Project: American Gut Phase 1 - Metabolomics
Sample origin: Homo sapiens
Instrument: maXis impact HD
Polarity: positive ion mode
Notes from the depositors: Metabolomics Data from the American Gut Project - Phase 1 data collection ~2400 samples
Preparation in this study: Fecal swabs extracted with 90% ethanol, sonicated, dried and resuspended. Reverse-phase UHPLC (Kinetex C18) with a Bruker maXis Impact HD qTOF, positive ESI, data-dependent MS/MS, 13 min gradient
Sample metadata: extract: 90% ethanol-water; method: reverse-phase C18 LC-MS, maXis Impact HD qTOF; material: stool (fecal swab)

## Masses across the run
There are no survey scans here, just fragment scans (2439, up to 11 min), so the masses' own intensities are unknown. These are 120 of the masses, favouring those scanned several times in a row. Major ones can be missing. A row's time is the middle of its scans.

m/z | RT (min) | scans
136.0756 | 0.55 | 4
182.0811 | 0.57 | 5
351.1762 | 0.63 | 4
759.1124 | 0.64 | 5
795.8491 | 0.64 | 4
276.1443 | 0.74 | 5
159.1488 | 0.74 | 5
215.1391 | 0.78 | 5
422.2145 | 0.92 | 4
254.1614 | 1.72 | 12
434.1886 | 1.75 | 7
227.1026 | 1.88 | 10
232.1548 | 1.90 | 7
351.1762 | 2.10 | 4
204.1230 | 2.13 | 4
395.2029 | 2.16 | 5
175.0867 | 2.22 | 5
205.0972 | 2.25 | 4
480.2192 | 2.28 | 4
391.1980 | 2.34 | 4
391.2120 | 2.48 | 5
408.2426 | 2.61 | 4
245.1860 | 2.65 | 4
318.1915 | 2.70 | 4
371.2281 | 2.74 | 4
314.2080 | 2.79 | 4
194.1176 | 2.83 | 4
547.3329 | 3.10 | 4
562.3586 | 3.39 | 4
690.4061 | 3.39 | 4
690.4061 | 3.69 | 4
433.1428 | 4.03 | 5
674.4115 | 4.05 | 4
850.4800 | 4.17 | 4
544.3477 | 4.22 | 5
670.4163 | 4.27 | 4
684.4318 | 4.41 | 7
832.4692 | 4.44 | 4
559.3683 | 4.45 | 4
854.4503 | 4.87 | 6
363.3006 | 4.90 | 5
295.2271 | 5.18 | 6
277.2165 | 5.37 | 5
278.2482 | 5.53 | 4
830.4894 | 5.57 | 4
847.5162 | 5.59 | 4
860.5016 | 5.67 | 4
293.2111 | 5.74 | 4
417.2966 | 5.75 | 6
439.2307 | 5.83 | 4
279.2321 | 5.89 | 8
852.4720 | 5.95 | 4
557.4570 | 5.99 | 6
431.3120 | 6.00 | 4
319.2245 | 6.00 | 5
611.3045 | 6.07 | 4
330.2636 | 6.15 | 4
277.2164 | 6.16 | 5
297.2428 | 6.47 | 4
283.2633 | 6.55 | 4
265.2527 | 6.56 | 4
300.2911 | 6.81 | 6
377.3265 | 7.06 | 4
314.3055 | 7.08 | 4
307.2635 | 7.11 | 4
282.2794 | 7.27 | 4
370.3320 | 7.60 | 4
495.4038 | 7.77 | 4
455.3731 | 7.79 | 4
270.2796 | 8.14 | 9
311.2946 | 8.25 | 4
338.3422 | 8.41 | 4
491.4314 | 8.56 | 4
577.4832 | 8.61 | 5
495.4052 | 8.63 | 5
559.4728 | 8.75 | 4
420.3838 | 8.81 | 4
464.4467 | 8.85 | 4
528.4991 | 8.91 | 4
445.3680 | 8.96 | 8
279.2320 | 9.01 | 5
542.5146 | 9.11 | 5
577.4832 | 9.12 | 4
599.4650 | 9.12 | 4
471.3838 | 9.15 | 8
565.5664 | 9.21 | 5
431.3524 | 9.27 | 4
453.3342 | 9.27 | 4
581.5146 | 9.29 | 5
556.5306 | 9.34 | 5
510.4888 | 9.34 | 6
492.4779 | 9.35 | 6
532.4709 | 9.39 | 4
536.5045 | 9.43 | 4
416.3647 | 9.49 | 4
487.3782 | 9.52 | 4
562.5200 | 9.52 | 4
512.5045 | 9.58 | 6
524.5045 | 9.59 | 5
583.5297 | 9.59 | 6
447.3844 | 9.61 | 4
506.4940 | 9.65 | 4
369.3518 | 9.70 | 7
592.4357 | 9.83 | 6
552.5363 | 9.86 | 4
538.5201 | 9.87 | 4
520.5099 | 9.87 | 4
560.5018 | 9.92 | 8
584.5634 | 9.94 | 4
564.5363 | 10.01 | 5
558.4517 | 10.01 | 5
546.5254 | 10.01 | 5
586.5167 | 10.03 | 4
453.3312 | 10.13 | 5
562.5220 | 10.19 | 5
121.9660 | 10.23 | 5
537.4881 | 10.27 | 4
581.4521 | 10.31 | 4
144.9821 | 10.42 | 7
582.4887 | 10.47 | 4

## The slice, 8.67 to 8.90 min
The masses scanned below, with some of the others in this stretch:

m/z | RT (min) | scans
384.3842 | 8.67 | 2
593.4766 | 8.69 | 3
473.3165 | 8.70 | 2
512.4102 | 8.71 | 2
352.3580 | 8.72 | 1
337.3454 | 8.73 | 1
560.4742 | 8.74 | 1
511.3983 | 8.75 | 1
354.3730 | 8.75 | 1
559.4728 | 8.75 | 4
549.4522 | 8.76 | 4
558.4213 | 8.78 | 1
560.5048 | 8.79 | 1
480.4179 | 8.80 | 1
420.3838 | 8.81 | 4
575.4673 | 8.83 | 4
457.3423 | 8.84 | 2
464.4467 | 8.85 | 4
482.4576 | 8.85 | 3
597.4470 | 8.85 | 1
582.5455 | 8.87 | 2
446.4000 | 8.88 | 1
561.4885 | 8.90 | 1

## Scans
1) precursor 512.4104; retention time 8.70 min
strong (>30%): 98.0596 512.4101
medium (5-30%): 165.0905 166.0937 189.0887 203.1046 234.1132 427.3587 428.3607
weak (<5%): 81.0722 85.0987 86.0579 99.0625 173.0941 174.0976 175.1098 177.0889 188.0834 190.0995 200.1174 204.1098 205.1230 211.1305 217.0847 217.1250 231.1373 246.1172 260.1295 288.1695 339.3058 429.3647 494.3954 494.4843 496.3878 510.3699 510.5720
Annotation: The ion is C33H54NO3+. This scan alone may not settle the call.

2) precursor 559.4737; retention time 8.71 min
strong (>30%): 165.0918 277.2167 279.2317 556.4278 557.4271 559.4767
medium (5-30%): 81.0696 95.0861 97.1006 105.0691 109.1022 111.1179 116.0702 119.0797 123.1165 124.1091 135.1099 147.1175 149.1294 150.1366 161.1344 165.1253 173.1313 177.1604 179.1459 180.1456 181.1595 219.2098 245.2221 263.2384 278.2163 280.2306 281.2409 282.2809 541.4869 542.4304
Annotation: Tentative composition C36H63O4+. This scan alone may not settle the call.

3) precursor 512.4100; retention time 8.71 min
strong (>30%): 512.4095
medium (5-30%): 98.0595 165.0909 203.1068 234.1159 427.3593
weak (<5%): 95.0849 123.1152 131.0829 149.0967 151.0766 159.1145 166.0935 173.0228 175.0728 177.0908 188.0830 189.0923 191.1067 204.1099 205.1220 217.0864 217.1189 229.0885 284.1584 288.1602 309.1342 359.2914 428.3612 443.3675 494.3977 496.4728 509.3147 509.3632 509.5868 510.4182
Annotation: The ion is C33H54NO3+. Confidence 0.92.
Annotated peaks:
- 95.0849 = C7H11+
- 98.0595 = C5H8NO+
- 149.0967 = C10H13O+
- 165.0909 = C10H13O2+
- 177.0908 = C11H13O2+
- 191.1067 = C12H15O2+
- 203.1068 = C13H15O2+
- 205.1220 = C13H17O2+
- 217.0864 = C13H13O3+
- 494.3977 = C33H52NO2+ (loss of H2O)
- 512.4095 = C33H54NO3+ (precursor)

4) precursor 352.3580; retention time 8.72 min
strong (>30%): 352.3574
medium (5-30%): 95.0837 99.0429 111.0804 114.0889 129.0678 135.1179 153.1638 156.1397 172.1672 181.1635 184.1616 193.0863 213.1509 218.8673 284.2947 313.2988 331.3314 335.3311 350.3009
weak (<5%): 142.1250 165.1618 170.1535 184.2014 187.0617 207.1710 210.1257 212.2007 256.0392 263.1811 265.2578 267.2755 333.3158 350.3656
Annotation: Tentative composition C23H46NO+.

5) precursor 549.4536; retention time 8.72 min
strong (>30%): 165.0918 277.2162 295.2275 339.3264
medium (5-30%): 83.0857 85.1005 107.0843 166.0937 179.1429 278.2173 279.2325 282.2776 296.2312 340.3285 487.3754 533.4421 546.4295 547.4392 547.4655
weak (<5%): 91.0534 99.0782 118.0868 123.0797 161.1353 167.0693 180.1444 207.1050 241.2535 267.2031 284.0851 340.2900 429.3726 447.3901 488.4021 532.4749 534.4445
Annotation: Small ions: 85.1005 C6H13+, 83.0857 C6H11+.

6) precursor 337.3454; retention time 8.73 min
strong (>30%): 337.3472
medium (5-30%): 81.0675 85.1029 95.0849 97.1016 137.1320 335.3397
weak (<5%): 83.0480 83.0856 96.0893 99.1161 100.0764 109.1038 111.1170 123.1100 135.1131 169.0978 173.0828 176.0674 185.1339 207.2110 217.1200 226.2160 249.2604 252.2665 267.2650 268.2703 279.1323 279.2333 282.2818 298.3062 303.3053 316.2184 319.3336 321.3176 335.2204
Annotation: Tentative composition C23H45O+. This scan alone may not settle the call.

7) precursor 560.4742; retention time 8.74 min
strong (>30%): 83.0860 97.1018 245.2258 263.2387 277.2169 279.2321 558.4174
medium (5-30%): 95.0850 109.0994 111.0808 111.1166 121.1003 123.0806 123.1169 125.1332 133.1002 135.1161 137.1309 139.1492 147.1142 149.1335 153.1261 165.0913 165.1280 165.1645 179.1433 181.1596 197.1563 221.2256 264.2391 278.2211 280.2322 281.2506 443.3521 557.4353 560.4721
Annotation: Small ions: 165.0913 C10H13O2+, 135.1161 C10H15+, 123.1169 C9H15+, 123.0806 C8H11O+, 111.1166 C8H15+, 111.0808 C7H11O+, 95.0850 C7H11+.

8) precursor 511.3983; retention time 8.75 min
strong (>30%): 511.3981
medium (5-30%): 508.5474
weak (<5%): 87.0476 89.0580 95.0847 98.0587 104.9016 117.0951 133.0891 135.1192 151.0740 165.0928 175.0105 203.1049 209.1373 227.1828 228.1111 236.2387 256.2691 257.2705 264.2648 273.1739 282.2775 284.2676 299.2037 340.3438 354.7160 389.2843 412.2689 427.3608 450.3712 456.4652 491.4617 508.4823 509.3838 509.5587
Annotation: Tentative composition C28H56NaO6+. This scan alone may not settle the call.

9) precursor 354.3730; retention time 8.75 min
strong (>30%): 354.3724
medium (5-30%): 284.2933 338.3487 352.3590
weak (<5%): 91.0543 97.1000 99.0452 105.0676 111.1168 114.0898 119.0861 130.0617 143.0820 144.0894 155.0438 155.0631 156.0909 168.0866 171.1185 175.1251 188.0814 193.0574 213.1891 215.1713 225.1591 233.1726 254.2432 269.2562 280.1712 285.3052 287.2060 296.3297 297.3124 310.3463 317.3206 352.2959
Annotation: Tentative composition C23H48NO+.

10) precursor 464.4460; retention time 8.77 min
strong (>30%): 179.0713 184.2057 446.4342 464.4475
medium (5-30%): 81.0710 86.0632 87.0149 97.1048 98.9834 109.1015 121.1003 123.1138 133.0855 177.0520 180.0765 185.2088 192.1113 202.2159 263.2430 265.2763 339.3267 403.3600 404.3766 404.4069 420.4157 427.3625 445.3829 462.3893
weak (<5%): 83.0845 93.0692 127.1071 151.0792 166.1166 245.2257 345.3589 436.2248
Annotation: Tentative composition C30H58NO2+. Confidence 0.81.
Annotated peaks:
- 83.0845 = C6H11+
- 93.0692 = C7H9+
- 109.1015 = C8H13+
- 121.1003 = C9H13+
- 184.2057 = C12H26N+
- 202.2159 = C12H28NO+
- 245.2257 = C18H29+
- 446.4342 = C30H56NO+ (loss of H2O)
- 464.4475 = C30H58NO2+ (precursor)

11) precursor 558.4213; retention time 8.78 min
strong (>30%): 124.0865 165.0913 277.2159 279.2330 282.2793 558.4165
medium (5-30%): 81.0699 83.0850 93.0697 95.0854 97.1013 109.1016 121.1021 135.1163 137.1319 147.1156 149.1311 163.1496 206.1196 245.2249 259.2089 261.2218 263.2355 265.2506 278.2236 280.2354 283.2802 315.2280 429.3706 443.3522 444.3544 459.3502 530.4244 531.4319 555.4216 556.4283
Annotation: Small ions: 165.0913 C10H13O2+, 137.1319 C10H17+, 135.1163 C10H15+, 124.0865 C6H10N3+, 97.1013 C7H13+, 95.0854 C7H11+, 93.0697 C7H9+, 83.0850 C6H11+, 81.0699 C6H9+.

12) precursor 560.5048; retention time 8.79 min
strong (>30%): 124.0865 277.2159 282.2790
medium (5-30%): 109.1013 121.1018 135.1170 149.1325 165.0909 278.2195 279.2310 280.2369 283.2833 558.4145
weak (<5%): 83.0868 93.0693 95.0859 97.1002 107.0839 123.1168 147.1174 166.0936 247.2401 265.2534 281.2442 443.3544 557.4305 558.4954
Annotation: Tentatively the lipid Cer 36:4;O2 (C36H65NO3, [M+H]+). This scan alone may not settle the call. Confidence 0.54.
Annotated peaks:
- 95.0859 = C7H11+
- 97.1002 = C7H13+
- 109.1013 = C8H13+
- 121.1018 = C9H13+
- 123.1168 = C9H15+
- 135.1170 = C10H15+
- 149.1325 = C11H17+
- 165.0909 = C10H13O2+
- 277.2159 = C18H29O2+
- 279.2310 = C18H31O2+
- 282.2790 = C18H36NO+

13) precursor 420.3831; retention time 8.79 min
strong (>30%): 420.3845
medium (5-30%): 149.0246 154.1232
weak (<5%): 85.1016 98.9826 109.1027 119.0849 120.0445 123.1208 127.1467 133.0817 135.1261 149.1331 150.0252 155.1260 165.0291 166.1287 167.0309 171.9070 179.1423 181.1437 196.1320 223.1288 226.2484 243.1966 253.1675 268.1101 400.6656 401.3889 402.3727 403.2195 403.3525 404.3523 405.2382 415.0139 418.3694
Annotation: The ion is C27H50NO2+. Confidence 0.96.
Annotated peaks:
- 85.1016 = C6H13+
- 120.0445 = C7H6NO+
- 149.1331 = C11H17+
- 154.1232 = C9H16NO+
- 196.1320 = C11H18NO2+
- 402.3727 = C27H48NO+ (loss of H2O)
- 404.3523 = C26H46NO2+ (loss of CH4)
- 420.3845 = C27H50NO2+ (precursor)
Possible structures for C27H46O2 [M+NH4]+ (probability):
- 26-hydroxycholesterol, CC(CO)CCCC(C)C1CCC2C3CC=C4CC(O)CCC4(C)C3CCC12C (14%)
- 25-Hydroxycholesterol, CC(CCCC(C)(C)O)C1CCC2C3CC=C4CC(O)CCC4(C)C3CCC12C (10%)
- CC(C)CCCC(C)C1CCC2C3CC4OC45CC(O)CCC5(C)C3CCC12C (7%)
- none of these (69%)

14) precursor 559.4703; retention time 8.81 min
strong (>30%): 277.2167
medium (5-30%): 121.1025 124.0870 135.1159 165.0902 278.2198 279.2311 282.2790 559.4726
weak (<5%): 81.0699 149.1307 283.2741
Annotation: Tentative composition C36H63O4+. This scan alone may not settle the call. Confidence 0.81.
Annotated peaks:
- 135.1159 = C10H15+
- 165.0902 = C10H13O2+
- 277.2167 = C18H29O2+
- 279.2311 = C18H31O2+
- 559.4726 = C36H63O4+ (precursor)

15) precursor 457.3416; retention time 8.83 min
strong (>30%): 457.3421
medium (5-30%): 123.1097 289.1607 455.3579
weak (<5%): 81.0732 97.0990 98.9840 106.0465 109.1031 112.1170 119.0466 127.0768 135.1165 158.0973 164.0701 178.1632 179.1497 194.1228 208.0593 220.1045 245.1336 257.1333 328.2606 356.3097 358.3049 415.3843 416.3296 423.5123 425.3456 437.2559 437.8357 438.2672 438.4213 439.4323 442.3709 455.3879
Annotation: Tentative composition C24H51NaO4P+. This scan alone may not settle the call.

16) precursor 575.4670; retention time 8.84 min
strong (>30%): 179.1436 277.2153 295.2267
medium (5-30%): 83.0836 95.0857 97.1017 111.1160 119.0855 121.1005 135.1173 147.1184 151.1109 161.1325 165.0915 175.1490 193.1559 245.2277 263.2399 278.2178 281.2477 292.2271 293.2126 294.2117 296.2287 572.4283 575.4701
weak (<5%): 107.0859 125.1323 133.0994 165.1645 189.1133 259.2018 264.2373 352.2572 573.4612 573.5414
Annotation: Tentative composition C36H63O5+. This scan alone may not settle the call. Confidence 0.72.
Annotated peaks:
- 95.0857 = C7H11+
- 97.1017 = C7H13+
- 111.1160 = C8H15+
- 119.0855 = C9H11+
- 121.1005 = C9H13+
- 135.1173 = C10H15+
- 151.1109 = C10H15O+
- 161.1325 = C12H17+
- 165.0915 = C10H13O2+
- 179.1436 = C12H19O+
- 277.2153 = C18H29O2+
- 281.2477 = C18H33O2+
- 295.2267 = C18H31O3+
- 575.4701 = C36H63O5+ (precursor)

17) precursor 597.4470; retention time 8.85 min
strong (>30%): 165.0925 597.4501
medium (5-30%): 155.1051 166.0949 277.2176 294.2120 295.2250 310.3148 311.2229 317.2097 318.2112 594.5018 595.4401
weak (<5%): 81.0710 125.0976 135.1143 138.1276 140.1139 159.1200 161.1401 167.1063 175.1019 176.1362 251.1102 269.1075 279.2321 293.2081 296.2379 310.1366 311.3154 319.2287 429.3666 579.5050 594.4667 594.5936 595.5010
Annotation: Tentative composition C36H62NaO5+. Another ion of the same compound would help confirm this.

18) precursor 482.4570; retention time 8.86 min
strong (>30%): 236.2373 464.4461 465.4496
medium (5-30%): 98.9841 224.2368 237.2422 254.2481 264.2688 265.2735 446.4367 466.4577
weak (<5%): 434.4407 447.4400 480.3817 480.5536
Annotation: Ion C30H60NO3+, likely [M+H]+ of C30H59NO3; structure open. Confidence 0.98. Likely class: Sphingolipids.
Annotated peaks:
- 224.2368 = C15H30N+
- 236.2373 = C16H30N+
- 254.2481 = C16H32NO+
- 264.2688 = C18H34N+
- 464.4461 = C30H58NO2+ (loss of H2O)

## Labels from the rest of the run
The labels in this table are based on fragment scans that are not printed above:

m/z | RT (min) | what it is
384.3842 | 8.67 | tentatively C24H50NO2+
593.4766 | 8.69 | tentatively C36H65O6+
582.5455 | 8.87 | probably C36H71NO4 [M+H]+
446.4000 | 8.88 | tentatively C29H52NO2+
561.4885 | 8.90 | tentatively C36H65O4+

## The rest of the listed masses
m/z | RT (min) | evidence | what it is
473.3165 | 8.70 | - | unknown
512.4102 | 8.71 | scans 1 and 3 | probably C33H54NO3+
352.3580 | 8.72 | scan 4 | tentatively C23H46NO+
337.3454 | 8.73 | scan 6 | tentatively C23H45O+
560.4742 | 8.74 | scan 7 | unknown
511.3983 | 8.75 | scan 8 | tentatively C28H56NaO6+
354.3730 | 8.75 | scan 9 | tentatively C23H48NO+
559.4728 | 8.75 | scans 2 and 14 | tentatively C36H63O4+
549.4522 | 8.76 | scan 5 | unknown
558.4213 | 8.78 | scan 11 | unknown
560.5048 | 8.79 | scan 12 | tentatively Cer 36:4;O2, C36H65NO3 [M+H]+
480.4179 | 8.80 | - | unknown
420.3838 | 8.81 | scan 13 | C27H50NO2+
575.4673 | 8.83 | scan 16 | tentatively C36H63O5+
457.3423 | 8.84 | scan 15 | tentatively C24H51NaO4P+
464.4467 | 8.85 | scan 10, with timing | probably [M+H-H2O]+ of the molecule that gives 482.4576 (C30H59NO3)
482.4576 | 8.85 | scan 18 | probably C30H59NO3 [M+H]+
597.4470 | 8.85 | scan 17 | tentatively C36H62NaO5+

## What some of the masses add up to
- At 8.85 min, 2 masses probably come from one molecule, C30H59NO3: 482.4576 [M+H]+ and 464.4467 [M+H-H2O]+.